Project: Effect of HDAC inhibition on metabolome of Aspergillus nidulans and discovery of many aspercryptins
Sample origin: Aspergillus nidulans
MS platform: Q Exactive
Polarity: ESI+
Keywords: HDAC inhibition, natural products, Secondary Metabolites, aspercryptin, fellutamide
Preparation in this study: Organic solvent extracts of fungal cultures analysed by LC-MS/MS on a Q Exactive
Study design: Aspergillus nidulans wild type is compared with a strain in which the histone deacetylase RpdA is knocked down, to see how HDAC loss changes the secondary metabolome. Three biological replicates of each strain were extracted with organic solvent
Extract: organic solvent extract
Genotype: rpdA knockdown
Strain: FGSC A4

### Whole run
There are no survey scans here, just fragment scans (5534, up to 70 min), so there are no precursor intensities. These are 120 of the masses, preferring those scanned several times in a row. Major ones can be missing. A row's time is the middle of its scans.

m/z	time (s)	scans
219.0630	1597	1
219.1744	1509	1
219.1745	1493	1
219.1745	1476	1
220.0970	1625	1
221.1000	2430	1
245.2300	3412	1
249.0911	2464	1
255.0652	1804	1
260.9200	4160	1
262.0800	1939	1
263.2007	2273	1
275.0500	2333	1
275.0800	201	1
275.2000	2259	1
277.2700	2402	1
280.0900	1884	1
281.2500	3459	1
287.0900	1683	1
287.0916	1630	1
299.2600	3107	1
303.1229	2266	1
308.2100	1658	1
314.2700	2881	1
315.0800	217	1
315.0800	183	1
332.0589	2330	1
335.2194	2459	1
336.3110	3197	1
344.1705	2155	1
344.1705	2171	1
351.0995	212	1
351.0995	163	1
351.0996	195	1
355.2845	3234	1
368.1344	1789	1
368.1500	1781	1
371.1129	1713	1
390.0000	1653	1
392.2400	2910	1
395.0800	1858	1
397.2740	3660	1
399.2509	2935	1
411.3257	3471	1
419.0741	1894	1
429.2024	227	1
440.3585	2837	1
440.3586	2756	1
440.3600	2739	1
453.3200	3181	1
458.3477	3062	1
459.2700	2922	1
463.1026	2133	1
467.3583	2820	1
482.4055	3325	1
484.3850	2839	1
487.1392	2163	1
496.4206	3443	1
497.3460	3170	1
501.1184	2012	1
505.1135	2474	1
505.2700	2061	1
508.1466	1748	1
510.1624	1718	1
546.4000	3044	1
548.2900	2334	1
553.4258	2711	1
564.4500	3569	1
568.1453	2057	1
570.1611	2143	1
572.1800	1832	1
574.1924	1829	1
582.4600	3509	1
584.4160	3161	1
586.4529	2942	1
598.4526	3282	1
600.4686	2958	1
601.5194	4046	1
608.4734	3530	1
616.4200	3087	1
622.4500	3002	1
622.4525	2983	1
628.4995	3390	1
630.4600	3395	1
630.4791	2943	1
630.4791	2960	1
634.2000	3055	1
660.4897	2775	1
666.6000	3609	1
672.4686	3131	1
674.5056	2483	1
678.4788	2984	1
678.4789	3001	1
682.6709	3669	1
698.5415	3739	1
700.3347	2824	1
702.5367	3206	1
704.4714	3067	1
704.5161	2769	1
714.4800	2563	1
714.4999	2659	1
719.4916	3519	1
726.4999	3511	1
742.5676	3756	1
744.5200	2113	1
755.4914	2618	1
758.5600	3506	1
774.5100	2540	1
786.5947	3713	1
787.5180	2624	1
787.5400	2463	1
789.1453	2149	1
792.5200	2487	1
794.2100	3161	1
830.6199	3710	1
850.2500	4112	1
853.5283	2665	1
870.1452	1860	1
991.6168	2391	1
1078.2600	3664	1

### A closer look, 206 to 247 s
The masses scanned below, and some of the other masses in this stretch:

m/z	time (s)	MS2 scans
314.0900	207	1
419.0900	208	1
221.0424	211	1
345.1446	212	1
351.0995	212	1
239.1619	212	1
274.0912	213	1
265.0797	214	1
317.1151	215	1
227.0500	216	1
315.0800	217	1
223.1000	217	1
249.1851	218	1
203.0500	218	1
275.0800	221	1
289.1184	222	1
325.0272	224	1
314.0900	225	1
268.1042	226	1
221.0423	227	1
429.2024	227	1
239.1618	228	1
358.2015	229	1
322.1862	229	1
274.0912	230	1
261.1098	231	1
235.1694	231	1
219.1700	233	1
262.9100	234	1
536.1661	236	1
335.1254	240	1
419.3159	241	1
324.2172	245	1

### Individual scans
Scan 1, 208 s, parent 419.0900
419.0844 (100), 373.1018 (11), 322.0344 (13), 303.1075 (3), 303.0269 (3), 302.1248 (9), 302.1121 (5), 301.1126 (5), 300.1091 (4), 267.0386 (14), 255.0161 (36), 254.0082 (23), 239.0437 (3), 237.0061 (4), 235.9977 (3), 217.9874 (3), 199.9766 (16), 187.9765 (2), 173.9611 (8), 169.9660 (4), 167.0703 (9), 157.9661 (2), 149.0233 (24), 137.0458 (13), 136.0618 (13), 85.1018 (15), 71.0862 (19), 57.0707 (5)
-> Low-mass fragments fit 85.1018 C6H13+, 71.0862 C5H11+, 57.0707 C4H9+.

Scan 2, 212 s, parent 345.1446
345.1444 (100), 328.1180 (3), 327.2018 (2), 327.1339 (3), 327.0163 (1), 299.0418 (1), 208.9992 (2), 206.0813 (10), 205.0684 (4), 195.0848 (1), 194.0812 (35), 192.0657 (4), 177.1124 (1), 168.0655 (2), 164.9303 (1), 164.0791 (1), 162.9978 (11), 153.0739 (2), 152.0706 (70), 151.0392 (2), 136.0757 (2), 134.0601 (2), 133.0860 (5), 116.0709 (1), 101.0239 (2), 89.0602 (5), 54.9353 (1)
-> Ion C18H21N2O5+, likely [M+H]+ of C18H20N2O5; structure open. Confidence 0.86.
Annotated peaks:
  345.1444: C18H21N2O5+ (precursor)
  328.1180: C18H18NO5+ loss of NH3
  206.0813: C11H12NO3+
  194.0812: C10H12NO3+
  192.0657: C10H10NO3+
  152.0706: C8H10NO2+

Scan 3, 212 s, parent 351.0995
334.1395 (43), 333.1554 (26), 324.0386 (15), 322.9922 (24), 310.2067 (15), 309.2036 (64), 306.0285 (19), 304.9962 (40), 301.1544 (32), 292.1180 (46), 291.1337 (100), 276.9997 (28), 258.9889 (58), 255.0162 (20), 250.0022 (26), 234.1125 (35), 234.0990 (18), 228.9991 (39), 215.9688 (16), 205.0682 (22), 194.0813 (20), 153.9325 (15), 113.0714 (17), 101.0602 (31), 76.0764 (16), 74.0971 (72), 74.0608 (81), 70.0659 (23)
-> Low-mass fragments fit 113.0714 C5H9N2O+, 101.0602 C5H9O2+, 76.0764 C3H10NO+, 74.0971 C4H12N+, 74.0608 C3H8NO+, 70.0659 C4H8N+.

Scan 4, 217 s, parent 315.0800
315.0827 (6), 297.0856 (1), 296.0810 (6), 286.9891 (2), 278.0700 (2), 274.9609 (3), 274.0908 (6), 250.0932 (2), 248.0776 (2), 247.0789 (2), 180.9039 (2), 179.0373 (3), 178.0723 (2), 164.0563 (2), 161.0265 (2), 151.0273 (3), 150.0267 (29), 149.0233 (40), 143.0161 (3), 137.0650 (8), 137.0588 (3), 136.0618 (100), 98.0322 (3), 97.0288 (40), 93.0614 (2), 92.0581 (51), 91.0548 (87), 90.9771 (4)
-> Low-mass fragments fit 97.0288 C5H5O2+, 91.0548 C7H7+.

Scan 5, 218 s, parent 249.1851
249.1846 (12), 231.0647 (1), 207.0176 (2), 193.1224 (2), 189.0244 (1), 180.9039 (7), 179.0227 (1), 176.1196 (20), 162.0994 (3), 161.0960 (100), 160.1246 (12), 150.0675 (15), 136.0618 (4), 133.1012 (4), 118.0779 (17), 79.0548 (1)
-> Ion C16H25O2+, likely [M+H]+ of C16H24O2; structure open. Confidence 0.76.
Annotated peaks:
  249.1846: C16H25O2+ (precursor)
  176.1196: C12H16O+•
  161.0960: C11H13O+ loss of C5H12O
  160.1246: C12H16+•
  150.0675: C9H10O2+•
  118.0779: C9H10+•

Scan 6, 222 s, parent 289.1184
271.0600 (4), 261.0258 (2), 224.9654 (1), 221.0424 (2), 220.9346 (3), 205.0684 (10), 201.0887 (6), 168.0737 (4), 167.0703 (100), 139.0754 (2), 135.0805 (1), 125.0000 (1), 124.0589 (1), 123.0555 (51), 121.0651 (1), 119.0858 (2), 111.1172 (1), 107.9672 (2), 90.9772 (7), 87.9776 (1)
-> Ion C15H17N2O4+, likely [M+H]+ of C15H16N2O4; structure open. Confidence 0.89.
Annotated peaks:
  167.0703: C9H11O3+
  123.0555: C6H7N2O+

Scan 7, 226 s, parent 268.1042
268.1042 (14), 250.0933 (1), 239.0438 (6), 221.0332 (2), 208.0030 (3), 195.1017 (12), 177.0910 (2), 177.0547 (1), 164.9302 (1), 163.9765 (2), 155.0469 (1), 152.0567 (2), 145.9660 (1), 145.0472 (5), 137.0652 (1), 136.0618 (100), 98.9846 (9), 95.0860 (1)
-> Tentatively Adenosine, Nc1ncnc2c1ncn2C1OC(CO)C(O)C1O or a related isomer (C10H13N5O4, [M+H]+). Confidence 0.69.
Annotated peaks:
  268.1042: C10H14N5O4+ (precursor)
  195.1017: C9H13N3O2+•
  136.0618: C5H6N5+
Possible structures for C10H13N5O4 [M+H]+ (probability):
  Adenosine, Nc1ncnc2c1ncn2C1OC(CO)C(O)C1O 30%
  none of these 70%

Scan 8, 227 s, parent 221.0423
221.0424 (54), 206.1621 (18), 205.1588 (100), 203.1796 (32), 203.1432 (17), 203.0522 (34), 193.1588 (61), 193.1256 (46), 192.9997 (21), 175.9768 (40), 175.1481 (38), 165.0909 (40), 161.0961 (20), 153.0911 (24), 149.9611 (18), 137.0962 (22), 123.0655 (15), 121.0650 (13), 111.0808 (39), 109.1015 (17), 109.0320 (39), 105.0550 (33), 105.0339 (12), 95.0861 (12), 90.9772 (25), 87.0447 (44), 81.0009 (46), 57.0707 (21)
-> Losses from the precursor: H3PO4 to 123.0655. Low-mass fragments fit 121.0650 C8H9O+, 87.0447 C4H7O2+.

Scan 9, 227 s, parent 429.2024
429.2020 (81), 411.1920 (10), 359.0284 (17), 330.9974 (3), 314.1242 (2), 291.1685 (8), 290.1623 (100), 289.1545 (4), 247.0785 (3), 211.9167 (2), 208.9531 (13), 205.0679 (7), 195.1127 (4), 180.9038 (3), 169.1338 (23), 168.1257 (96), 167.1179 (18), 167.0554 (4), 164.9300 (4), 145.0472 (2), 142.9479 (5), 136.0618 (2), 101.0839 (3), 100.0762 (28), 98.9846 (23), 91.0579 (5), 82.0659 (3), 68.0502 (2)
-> Losses from the precursor: H2O to 411.1920. Low-mass fragments fit 100.0762 C5H10NO+. Formula candidates: C18H34N2NaO6S+, score 0.09.

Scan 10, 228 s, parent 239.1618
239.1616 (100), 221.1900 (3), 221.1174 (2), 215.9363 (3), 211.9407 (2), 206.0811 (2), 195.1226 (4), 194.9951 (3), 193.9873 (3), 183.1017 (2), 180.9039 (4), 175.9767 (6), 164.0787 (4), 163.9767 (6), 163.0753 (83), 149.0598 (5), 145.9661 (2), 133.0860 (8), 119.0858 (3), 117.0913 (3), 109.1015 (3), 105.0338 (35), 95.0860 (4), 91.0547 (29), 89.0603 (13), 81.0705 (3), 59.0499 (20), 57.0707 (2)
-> Ion C12H24NaO3+, likely [M+Na]+ of C12H24O3; structure open.

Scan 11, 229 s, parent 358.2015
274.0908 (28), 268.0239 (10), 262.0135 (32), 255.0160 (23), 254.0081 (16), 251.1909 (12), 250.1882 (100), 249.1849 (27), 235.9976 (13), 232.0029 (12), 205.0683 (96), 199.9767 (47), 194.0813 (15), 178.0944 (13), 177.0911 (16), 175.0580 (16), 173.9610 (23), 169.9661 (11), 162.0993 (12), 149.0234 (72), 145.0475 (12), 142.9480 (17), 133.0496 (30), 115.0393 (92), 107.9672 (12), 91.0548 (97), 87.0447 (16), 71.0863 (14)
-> Ion C21H28NO4+, likely [M+NH4]+ of C21H24O4; structure open. Much of the strong signal is not assigned to this ion.

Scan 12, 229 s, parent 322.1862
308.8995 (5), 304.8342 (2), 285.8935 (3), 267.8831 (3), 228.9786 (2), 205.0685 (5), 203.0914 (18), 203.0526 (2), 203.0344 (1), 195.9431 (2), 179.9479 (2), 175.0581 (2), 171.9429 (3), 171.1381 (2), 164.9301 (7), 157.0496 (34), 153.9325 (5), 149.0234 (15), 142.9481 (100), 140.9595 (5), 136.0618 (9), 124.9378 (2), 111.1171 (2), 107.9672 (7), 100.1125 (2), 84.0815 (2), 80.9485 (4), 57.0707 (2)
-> Best ion formula, uncertain: C14H28NO7+. This spectrum alone may not be enough to confirm it. Much of the strong signal is not assigned to this ion.

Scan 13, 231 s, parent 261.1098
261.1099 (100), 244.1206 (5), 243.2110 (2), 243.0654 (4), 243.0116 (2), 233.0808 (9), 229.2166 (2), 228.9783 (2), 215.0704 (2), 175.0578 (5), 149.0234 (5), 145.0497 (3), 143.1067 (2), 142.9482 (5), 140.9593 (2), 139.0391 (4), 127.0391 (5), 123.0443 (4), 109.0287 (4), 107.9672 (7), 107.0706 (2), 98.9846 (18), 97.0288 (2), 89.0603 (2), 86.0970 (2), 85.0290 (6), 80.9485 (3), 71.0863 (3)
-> Low-mass fragments fit 123.0443 C7H7O2+, 109.0287 C6H5O2+, 107.0706 C4H11O3+, 97.0288 C5H5O2+, 89.0603 C4H9O2+, 86.0970 C5H12N+, 85.0290 C4H5O2+, 71.0863 C5H11+.

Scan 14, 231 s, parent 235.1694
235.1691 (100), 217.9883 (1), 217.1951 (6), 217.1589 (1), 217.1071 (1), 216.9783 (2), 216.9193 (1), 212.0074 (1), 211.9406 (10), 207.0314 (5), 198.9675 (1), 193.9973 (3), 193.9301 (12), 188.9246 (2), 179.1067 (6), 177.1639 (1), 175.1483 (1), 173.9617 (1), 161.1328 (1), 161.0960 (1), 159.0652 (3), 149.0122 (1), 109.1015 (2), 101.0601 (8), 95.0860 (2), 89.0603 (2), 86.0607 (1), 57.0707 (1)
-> Composition C15H23O2+; not identified further.

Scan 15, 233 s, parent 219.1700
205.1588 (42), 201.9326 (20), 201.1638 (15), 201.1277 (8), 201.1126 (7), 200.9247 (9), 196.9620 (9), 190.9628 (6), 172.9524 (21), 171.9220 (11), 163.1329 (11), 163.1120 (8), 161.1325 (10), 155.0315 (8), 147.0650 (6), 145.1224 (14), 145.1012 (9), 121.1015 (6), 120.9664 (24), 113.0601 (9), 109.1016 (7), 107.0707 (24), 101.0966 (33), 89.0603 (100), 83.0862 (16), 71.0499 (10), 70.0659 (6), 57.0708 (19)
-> Low-mass fragments fit 163.1329 C8H19O3+, 107.0707 C4H11O3+, 101.0966 C6H13O+, 89.0603 C4H9O2+, 83.0862 C6H11+, 71.0499 C4H7O+, 70.0659 C4H8N+, 57.0708 C4H9+.

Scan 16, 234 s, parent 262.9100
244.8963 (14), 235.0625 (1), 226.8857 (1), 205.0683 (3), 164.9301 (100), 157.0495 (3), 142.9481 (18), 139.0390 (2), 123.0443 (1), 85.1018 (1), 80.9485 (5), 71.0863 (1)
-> Likely inorganic or metal-containing ion. Confidence 0.80.

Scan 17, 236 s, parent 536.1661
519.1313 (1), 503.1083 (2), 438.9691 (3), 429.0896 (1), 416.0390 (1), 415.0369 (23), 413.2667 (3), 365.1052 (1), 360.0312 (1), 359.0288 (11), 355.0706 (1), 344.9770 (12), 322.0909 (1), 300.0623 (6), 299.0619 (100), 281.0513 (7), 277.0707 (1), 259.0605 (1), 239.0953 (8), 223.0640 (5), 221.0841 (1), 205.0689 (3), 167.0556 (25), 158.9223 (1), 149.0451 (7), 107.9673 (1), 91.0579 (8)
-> Likely siloxane background ion. Confidence 0.95.

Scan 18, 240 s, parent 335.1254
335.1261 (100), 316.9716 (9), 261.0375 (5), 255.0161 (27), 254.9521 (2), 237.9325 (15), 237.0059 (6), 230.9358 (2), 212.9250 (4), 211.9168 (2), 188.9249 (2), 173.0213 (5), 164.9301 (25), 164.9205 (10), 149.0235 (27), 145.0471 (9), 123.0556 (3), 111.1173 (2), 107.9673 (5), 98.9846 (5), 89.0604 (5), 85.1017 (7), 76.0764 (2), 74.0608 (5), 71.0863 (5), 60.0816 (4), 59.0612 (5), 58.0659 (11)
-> Best ion formula, uncertain: C19H20NaO4+.

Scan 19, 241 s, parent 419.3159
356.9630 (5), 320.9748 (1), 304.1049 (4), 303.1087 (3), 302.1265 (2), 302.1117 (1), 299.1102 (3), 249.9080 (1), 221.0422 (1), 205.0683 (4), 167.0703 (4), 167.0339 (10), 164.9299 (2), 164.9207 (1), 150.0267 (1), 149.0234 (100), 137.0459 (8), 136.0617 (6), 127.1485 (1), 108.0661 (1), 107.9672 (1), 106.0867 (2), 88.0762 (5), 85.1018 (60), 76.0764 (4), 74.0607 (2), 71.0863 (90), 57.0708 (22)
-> Ion C26H43O4+, likely [M+H]+ of C26H42O4; structure open. Confidence 0.96. Class: Benzene and substituted derivatives.
Annotated peaks:
  167.0339: C8H7O4+
  149.0234: C8H5O3+
  85.1018: C6H13+
  71.0863: C5H11+
  57.0708: C4H9+

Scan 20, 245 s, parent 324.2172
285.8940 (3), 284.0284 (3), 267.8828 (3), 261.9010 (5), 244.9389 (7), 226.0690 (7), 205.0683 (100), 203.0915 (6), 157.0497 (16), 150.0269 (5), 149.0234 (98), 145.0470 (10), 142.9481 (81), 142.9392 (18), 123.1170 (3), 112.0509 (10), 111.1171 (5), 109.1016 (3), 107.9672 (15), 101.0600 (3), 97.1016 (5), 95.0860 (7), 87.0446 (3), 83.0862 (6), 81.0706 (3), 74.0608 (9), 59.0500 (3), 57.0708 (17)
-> Best ion formula, uncertain: C18H30NO4+. Much of the strong signal is not assigned to this ion.

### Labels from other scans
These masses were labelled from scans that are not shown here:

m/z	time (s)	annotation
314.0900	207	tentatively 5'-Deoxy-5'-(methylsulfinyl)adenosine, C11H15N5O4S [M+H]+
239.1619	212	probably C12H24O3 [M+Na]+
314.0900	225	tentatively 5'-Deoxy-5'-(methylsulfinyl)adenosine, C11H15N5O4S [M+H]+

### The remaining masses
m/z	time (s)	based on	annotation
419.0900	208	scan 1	not assigned
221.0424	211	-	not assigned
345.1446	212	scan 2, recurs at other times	probably C18H20N2O5 [M+H]+ (perhaps background, or a peak's tail)
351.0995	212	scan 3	not assigned
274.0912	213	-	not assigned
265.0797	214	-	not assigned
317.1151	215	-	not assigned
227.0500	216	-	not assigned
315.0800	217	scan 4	not assigned
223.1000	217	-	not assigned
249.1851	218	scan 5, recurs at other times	probably C16H24O2 [M+H]+ (perhaps background, or a peak's tail)
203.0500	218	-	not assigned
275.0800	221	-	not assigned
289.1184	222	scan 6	probably C15H16N2O4 [M+H]+
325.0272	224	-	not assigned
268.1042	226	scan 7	tentatively Adenosine or an isomer, C10H13N5O4 [M+H]+
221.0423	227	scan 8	not assigned
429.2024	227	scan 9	not assigned
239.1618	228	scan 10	probably C12H24O3 [M+Na]+
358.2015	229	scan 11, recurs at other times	probably C21H24O4 [M+NH4]+ (the spectrum may be mixed) (perhaps background, or a peak's tail)
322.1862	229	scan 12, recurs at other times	tentatively C14H28NO7+ (the spectrum may be mixed) (perhaps background, or a peak's tail)
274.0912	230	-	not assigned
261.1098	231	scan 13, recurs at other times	not assigned (perhaps background, or a peak's tail)
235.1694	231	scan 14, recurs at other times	probably C15H23O2+ (perhaps background, or a peak's tail)
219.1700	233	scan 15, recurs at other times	not assigned (perhaps background, or a peak's tail)
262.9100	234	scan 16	probably an inorganic or metal-containing ion
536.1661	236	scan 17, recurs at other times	probably a siloxane background ion (perhaps background, or a peak's tail)
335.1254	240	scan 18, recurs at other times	tentatively C19H20NaO4+ (perhaps background, or a peak's tail)
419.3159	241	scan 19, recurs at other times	probably C26H42O4 [M+H]+ (perhaps background, or a peak's tail)
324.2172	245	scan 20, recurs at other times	tentatively C18H30NO4+ (the spectrum may be mixed) (perhaps background, or a peak's tail)